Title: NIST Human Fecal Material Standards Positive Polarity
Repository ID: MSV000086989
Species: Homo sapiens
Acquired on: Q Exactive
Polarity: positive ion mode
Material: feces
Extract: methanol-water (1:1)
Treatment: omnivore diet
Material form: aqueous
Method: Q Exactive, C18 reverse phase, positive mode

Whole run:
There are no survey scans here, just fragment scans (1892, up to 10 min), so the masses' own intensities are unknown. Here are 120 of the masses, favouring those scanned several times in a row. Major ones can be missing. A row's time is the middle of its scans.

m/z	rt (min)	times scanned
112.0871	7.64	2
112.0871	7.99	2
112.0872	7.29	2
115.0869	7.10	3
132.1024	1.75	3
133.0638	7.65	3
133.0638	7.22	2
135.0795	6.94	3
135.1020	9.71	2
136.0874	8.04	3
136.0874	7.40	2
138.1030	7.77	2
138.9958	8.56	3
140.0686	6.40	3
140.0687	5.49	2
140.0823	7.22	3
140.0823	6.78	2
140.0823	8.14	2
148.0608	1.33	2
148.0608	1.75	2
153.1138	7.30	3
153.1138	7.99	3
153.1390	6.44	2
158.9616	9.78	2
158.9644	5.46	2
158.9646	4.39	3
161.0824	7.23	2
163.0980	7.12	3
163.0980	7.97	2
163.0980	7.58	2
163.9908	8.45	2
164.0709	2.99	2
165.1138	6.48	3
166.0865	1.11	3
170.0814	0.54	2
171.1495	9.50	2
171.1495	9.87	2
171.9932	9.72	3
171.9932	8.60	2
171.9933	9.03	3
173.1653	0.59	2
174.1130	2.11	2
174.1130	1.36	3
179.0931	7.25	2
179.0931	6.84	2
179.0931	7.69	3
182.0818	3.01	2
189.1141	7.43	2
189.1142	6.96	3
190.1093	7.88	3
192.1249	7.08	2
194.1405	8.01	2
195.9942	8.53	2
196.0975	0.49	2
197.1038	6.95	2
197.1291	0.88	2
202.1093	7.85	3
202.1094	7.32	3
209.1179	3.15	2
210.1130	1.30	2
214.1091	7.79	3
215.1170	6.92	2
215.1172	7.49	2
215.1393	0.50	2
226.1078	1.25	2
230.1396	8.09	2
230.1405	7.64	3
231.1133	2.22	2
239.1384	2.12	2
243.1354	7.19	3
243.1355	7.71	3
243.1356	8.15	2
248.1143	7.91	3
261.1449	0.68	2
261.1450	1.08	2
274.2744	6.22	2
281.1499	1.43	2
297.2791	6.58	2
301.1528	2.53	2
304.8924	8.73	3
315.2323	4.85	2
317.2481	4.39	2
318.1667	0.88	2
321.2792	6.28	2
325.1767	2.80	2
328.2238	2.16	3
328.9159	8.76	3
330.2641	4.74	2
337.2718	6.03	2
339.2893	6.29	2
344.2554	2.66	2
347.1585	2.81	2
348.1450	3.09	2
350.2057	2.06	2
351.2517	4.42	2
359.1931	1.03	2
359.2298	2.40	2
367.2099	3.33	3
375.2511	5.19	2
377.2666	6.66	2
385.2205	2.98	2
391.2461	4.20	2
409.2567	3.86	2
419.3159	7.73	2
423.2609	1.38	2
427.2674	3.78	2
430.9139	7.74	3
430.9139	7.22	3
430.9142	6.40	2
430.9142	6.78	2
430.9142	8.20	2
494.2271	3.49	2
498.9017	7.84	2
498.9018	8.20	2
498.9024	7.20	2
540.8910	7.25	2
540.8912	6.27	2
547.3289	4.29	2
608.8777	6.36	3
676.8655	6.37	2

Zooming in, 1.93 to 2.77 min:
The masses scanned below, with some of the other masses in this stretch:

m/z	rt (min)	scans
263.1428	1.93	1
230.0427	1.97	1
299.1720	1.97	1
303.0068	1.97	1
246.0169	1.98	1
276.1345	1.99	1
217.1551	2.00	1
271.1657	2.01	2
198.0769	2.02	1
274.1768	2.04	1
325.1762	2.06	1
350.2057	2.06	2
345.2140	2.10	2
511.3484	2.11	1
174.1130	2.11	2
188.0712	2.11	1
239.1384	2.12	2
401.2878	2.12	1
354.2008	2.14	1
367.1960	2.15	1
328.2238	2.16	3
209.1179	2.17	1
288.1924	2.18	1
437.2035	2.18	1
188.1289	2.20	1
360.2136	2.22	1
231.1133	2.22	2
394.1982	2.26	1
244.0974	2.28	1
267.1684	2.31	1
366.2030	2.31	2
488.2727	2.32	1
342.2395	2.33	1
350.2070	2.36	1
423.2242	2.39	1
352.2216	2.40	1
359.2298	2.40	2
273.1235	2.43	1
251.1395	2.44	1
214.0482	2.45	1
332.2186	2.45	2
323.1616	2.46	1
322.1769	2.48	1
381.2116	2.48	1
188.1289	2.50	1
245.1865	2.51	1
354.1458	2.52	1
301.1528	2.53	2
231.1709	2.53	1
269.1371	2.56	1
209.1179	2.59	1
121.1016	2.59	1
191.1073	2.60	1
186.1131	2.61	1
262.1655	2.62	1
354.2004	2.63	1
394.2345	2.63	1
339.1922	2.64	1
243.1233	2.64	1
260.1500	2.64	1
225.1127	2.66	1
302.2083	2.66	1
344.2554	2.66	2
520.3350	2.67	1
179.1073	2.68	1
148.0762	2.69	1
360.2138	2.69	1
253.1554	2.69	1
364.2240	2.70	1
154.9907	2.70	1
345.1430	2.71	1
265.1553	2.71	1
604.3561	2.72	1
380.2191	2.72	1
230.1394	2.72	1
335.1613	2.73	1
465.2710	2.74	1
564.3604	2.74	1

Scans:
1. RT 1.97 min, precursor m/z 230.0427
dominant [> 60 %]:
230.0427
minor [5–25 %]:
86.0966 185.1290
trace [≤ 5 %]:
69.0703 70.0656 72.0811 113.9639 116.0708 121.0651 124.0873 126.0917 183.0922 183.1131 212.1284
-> Ion formula probably C10H9NNaO4+. This ion alone may not settle the call.

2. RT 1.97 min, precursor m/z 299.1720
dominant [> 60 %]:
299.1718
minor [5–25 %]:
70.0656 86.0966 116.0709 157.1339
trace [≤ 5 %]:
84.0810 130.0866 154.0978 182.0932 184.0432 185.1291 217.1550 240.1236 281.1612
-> Neutral losses: H2O to 281.1612. Fragments with one fitting formula: 157.1339 C8H17N2O+, 116.0709 C5H10NO2+, 86.0966 C5H12N+, 84.0810 C5H10N+, 70.0656 C4H8N+. Commonly read as 86.0966 (leucine or isoleucine immonium), 84.0810 (lysine or pipecolate immonium), 70.0656 (proline immonium), though other structures fit. Ranked ion formulas (unconfirmed): C13H23N4O4+, score 0.89. The first would be C13H22N4O4 as [M+H]+.

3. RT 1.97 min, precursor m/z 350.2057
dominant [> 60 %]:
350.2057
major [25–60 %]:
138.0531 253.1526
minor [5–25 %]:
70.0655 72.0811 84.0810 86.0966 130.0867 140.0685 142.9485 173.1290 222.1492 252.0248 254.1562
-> C16H29N3NaO4+; most likely C16H29N3O4 as [M+Na]+. No structure assigned. Confidence 0.97.
Candidates for C16H29N3O4 [M+Na]+, with the chance of each:
- Ile-Val-Pro, CCC(C)C(N)C(=O)NC(C(=O)N1CCCC1C(=O)O)C(C)C (4%)
- Leu-Val-Pro, CC(C)CC(N)C(=O)NC(C(=O)N1CCCC1C(=O)O)C(C)C (3%)
- Val-Ile-Pro, CCC(C)C(NC(=O)C(N)C(C)C)C(=O)N1CCCC1C(=O)O (3%)
- not listed (90%)

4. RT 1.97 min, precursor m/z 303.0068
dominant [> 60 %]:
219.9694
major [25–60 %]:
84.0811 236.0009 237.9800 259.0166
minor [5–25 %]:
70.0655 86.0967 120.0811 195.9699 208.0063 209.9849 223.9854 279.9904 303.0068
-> Probably not a sample metabolite as such: iron adduct ion, FeC12H11N2O4+. Confidence 0.63.

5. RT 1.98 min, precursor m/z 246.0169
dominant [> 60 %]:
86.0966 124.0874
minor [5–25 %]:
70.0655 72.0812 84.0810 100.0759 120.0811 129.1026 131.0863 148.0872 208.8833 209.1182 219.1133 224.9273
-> Fragments with one fitting formula: 70.0655 C4H8N+.

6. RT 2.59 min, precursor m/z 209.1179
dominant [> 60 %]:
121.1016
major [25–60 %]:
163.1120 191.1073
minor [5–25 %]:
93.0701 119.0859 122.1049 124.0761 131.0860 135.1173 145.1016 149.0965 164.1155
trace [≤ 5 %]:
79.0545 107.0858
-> Composition C12H17O3+; not identified further. Confidence 1.00.

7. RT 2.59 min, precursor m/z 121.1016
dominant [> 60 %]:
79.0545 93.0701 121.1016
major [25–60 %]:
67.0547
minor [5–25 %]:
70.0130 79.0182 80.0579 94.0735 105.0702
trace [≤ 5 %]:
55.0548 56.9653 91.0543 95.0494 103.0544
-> Composition C9H13+; not identified further. Confidence 1.00.

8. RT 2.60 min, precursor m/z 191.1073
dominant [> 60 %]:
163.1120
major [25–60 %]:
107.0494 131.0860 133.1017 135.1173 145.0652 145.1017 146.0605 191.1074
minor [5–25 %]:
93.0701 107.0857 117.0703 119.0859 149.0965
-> Composition C12H15O2+; not identified further. Confidence 0.99.

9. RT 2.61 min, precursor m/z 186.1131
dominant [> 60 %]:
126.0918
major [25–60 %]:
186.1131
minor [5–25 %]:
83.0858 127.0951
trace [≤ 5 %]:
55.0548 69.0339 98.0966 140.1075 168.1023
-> Composition C9H16NO3+; not identified further. Confidence 0.99.

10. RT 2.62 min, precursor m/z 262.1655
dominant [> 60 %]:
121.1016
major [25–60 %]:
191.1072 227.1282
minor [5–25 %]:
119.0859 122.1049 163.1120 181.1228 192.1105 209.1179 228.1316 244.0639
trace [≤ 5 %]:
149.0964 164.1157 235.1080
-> C12H24NO5+; most likely C12H20O5 as [M+NH4]+. No structure assigned. Confidence 0.96.

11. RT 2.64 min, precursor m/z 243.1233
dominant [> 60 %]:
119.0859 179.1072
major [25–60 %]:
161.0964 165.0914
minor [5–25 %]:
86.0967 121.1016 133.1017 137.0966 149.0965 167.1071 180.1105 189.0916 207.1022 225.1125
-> Composition C12H19O5+; not identified further. Confidence 1.00.

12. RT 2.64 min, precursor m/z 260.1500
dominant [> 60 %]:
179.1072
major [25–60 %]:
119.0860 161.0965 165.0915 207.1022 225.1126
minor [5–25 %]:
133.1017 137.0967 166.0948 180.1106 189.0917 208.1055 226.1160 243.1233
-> Composition C12H22NO5+; not identified further. Confidence 1.00.

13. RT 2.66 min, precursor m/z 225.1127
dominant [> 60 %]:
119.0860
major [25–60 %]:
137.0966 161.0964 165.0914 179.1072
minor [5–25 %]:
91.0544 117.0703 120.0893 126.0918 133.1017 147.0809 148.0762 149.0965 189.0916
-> Composition C12H17O4+; not identified further. Confidence 1.00.

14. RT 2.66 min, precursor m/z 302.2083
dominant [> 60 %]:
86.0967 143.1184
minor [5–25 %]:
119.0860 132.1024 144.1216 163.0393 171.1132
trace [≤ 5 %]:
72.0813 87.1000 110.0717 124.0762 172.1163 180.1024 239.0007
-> C14H28N3O4+; most likely C14H27N3O4 as [M+H]+. No structure assigned. Confidence 0.98.
Candidates for C14H27N3O4 [M+H]+, with the chance of each:
- Gly-Ile-Ile, CCC(C)C(NC(=O)C(NC(=O)CN)C(C)CC)C(=O)O (17%)
- Gly-Leu-Ile, CCC(C)C(NC(=O)C(CC(C)C)NC(=O)CN)C(=O)O (5%)
- Gly-Ile-Leu, CCC(C)C(NC(=O)CN)C(=O)NC(CC(C)C)C(=O)O (4%)
- not listed (74%)

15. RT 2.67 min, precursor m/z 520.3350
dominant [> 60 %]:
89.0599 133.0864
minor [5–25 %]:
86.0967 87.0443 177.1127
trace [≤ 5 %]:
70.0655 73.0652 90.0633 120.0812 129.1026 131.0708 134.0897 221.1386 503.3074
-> Composition C22H50NO12+; not identified further. Confidence 0.98. Likely class: Organooxygen compounds.

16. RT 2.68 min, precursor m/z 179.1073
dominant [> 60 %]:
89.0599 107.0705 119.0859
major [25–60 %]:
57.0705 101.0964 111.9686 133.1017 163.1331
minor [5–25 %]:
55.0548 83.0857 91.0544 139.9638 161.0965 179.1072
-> Neutral losses: H2O to 161.0965, CH2O2 to 133.1017, C2H4O2 to 119.0859. C11H15O2+; most likely C11H14O2 as [M+H]+. No structure assigned. Confidence 0.85.

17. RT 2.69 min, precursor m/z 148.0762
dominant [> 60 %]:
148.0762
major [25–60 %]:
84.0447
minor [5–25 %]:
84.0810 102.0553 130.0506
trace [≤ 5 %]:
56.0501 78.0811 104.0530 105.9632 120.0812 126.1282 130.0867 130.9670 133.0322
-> Neutral losses: CO to 120.0812. Ion formula probably C9H10NO+.

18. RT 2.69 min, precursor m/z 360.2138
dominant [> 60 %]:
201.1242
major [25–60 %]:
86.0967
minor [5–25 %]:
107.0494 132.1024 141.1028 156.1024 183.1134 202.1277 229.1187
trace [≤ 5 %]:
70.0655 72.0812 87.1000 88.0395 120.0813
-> C16H30N3O6+; most likely C16H29N3O6 as [M+H]+. No structure assigned. Confidence 0.97. Likely class: Polypeptides.
Candidates for C16H29N3O6 [M+H]+, with the chance of each:
- Asp-Ile-Ile, CCC(C)C(NC(=O)C(NC(=O)C(N)CC(=O)O)C(C)CC)C(=O)O (11%)
- Asp-Leu-Ile, CCC(C)C(NC(=O)C(CC(C)C)NC(=O)C(N)CC(=O)O)C(=O)O (8%)
- Asp-Leu-Leu, CC(C)CC(NC(=O)C(CC(C)C)NC(=O)C(N)CC(=O)O)C(=O)O (7%)
- Asp-Ile-Leu, CCC(C)C(NC(=O)C(N)CC(=O)O)C(=O)NC(CC(C)C)C(=O)O (7%)
- not listed (67%)

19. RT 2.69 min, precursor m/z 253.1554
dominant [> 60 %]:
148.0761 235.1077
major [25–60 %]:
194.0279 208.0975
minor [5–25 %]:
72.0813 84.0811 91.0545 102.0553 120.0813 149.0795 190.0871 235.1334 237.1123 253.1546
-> Neutral losses: C2H7N to 208.0975. Ion formula probably C13H21N2O3+. Confidence 0.59.

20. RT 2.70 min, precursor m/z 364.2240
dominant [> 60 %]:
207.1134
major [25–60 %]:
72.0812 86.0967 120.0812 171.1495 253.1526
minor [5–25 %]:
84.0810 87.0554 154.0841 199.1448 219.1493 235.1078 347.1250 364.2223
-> C19H30N3O4+; most likely C19H29N3O4 as [M+H]+. No structure assigned. Confidence 0.97. Likely class: Polypeptides.
Candidates for C19H29N3O4 [M+H]+, with the chance of each:
- Val-Val-Phe, CC(C)C(N)C(=O)NC(C(=O)NC(Cc1ccccc1)C(=O)O)C(C)C (11%)
- not listed (89%)

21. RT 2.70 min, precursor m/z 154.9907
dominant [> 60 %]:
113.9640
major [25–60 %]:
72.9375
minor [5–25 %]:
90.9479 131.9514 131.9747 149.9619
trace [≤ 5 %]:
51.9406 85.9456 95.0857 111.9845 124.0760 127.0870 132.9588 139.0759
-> Reads as inorganic or metal-containing ion. Confidence 0.80.

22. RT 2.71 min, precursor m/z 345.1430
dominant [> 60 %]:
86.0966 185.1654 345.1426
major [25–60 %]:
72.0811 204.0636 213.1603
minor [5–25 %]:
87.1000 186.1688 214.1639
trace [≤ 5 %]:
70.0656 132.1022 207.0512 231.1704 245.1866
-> Fragments with one fitting formula: 86.0966 C5H12N+, 72.0811 C4H10N+. Commonly read as 86.0966 (leucine or isoleucine immonium), though other structures fit.

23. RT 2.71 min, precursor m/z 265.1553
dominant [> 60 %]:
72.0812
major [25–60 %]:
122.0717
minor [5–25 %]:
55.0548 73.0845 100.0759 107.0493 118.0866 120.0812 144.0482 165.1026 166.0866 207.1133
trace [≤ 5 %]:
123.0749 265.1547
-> Tentatively Valylphenylalanine, CC(C)C(N)C(=O)NC(Cc1ccccc1)C(=O)O or a related isomer (C14H20N2O3, [M+H]+). Confidence 0.52. Likely class: Carboxylic acids and derivatives.
Candidates for C14H20N2O3 [M+H]+, with the chance of each:
- Valylphenylalanine, CC(C)C(N)C(=O)NC(Cc1ccccc1)C(=O)O (10%)
- not listed (90%)

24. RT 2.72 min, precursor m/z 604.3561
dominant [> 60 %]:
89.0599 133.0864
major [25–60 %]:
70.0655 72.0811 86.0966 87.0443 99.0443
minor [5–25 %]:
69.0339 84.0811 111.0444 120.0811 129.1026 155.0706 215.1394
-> Ion formula probably C26H54NO14+. Confidence 0.81.

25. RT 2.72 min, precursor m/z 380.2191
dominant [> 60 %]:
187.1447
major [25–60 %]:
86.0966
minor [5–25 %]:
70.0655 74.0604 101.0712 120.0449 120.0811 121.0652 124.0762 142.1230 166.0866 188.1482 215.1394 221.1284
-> C19H30N3O5+; most likely C19H29N3O5 as [M+H]+. No structure assigned. Confidence 0.96.
Candidates for C19H29N3O5 [M+H]+, with the chance of each:
- Thr-Ile-Phe, CCC(C)C(NC(=O)C(N)C(C)O)C(=O)NC(Cc1ccccc1)C(=O)O (44%)
- Thr-Leu-Phe, CC(C)CC(NC(=O)C(N)C(C)O)C(=O)NC(Cc1ccccc1)C(=O)O (7%)
- not listed (49%)

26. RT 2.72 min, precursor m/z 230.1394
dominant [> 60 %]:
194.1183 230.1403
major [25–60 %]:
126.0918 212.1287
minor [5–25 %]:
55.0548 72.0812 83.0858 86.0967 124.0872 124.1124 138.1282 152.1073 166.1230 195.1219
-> C11H20NO4+; most likely C11H19NO4 as [M+H]+. No structure assigned. Confidence 0.86.

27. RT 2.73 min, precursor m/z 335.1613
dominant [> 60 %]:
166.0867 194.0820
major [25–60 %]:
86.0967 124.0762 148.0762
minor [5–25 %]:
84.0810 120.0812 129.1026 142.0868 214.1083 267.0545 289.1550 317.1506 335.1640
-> Neutral losses: H2O to 317.1506, CH2O2 to 289.1550. C17H23N2O5+; most likely C17H22N2O5 as [M+H]+. No structure assigned. Confidence 0.73.

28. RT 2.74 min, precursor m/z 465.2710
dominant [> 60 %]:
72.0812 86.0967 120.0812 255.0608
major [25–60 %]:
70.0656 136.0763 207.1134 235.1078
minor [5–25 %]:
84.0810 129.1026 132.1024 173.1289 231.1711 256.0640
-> Ion formula probably C23H37N4O6+. Confidence 0.61.

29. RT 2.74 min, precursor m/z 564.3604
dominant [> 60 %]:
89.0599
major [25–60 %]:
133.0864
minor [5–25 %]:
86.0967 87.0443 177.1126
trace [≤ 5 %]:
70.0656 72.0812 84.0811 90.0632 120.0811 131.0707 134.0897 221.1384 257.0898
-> Composition C24H54NO13+; not identified further. Confidence 1.00. Likely class: Organooxygen compounds.

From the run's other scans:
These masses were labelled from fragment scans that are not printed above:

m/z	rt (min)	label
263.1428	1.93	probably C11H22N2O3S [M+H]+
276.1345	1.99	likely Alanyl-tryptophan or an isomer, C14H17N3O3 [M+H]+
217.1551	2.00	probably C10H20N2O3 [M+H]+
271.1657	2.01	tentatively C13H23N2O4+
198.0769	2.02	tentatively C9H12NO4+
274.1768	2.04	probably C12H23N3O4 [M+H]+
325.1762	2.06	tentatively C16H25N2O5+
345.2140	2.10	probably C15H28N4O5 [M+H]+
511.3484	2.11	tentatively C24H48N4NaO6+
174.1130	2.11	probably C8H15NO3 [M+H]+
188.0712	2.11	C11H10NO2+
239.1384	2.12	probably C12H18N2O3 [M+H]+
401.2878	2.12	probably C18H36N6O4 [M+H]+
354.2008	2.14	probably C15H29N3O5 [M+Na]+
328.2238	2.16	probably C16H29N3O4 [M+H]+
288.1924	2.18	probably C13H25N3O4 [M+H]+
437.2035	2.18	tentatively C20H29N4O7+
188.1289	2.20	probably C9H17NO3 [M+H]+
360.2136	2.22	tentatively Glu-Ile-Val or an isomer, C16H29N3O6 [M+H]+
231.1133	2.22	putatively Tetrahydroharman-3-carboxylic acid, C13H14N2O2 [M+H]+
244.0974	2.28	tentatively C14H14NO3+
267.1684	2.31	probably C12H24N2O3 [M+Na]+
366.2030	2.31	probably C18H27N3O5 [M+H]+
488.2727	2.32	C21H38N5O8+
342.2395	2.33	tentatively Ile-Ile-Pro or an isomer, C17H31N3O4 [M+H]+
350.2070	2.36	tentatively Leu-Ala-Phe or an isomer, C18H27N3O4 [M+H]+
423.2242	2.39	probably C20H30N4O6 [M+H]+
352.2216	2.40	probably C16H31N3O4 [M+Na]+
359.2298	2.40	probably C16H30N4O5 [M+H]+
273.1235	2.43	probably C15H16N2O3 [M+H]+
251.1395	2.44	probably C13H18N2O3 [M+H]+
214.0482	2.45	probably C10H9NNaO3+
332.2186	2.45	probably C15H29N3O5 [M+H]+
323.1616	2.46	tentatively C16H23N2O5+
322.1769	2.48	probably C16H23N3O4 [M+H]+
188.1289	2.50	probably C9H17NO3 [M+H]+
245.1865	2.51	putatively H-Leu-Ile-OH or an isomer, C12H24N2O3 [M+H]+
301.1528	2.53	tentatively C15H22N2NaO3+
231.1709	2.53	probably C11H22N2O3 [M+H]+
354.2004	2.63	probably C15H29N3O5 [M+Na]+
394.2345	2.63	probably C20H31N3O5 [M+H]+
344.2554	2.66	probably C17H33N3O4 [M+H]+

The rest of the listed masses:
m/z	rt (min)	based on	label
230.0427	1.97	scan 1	tentatively C10H9NNaO4+
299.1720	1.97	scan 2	no label
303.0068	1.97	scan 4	probably an iron adduct ion
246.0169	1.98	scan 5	no label
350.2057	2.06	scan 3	probably C16H29N3O4 [M+Na]+
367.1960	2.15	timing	probably [M+Na]+ of the molecule that gives 345.2140 (C15H28N4O5)
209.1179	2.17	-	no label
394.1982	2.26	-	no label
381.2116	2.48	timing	probably [M+Na]+ of the molecule that gives 359.2298 (C16H30N4O5)
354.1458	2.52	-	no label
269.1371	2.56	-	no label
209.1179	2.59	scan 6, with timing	probably [M+H-2H2O]+ of the molecule that gives 262.1655 (C12H20O5)
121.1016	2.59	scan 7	C9H13+
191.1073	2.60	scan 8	C12H15O2+
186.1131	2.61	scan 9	C9H16NO3+
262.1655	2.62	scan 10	probably C12H20O5 [M+NH4]+
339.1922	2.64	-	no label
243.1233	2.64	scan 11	C12H19O5+
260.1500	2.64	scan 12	C12H22NO5+
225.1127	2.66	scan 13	C12H17O4+
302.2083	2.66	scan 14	probably C14H27N3O4 [M+H]+
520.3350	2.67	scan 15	C22H50NO12+
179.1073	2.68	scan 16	probably C11H14O2 [M+H]+
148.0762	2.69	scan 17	tentatively C9H10NO+
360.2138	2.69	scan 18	probably C16H29N3O6 [M+H]+
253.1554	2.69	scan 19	tentatively C13H21N2O3+
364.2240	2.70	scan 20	probably C19H29N3O4 [M+H]+
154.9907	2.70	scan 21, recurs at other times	probably an inorganic or metal-containing ion (perhaps background, or a peak's tail)
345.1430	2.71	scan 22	no label
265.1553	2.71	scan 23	tentatively Valylphenylalanine or an isomer, C14H20N2O3 [M+H]+
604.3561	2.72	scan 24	tentatively C26H54NO14+
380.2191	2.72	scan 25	probably C19H29N3O5 [M+H]+
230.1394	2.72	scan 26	probably C11H19NO4 [M+H]+
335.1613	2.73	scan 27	probably C17H22N2O5 [M+H]+
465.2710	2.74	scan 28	tentatively C23H37N4O6+
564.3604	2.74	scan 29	C24H54NO13+

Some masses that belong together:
- At 2.10 min, 2 masses probably come from one molecule, C15H28N4O5: 345.2140 [M+H]+ and 367.1960 [M+Na]+.
- At 2.40 min, 2 masses probably come from one molecule, C16H30N4O5: 359.2298 [M+H]+ and 381.2116 [M+Na]+.
- At 2.62 min, 2 masses probably come from one molecule, C12H20O5: 262.1655 [M+NH4]+ and 209.1179 [M+H-2H2O]+.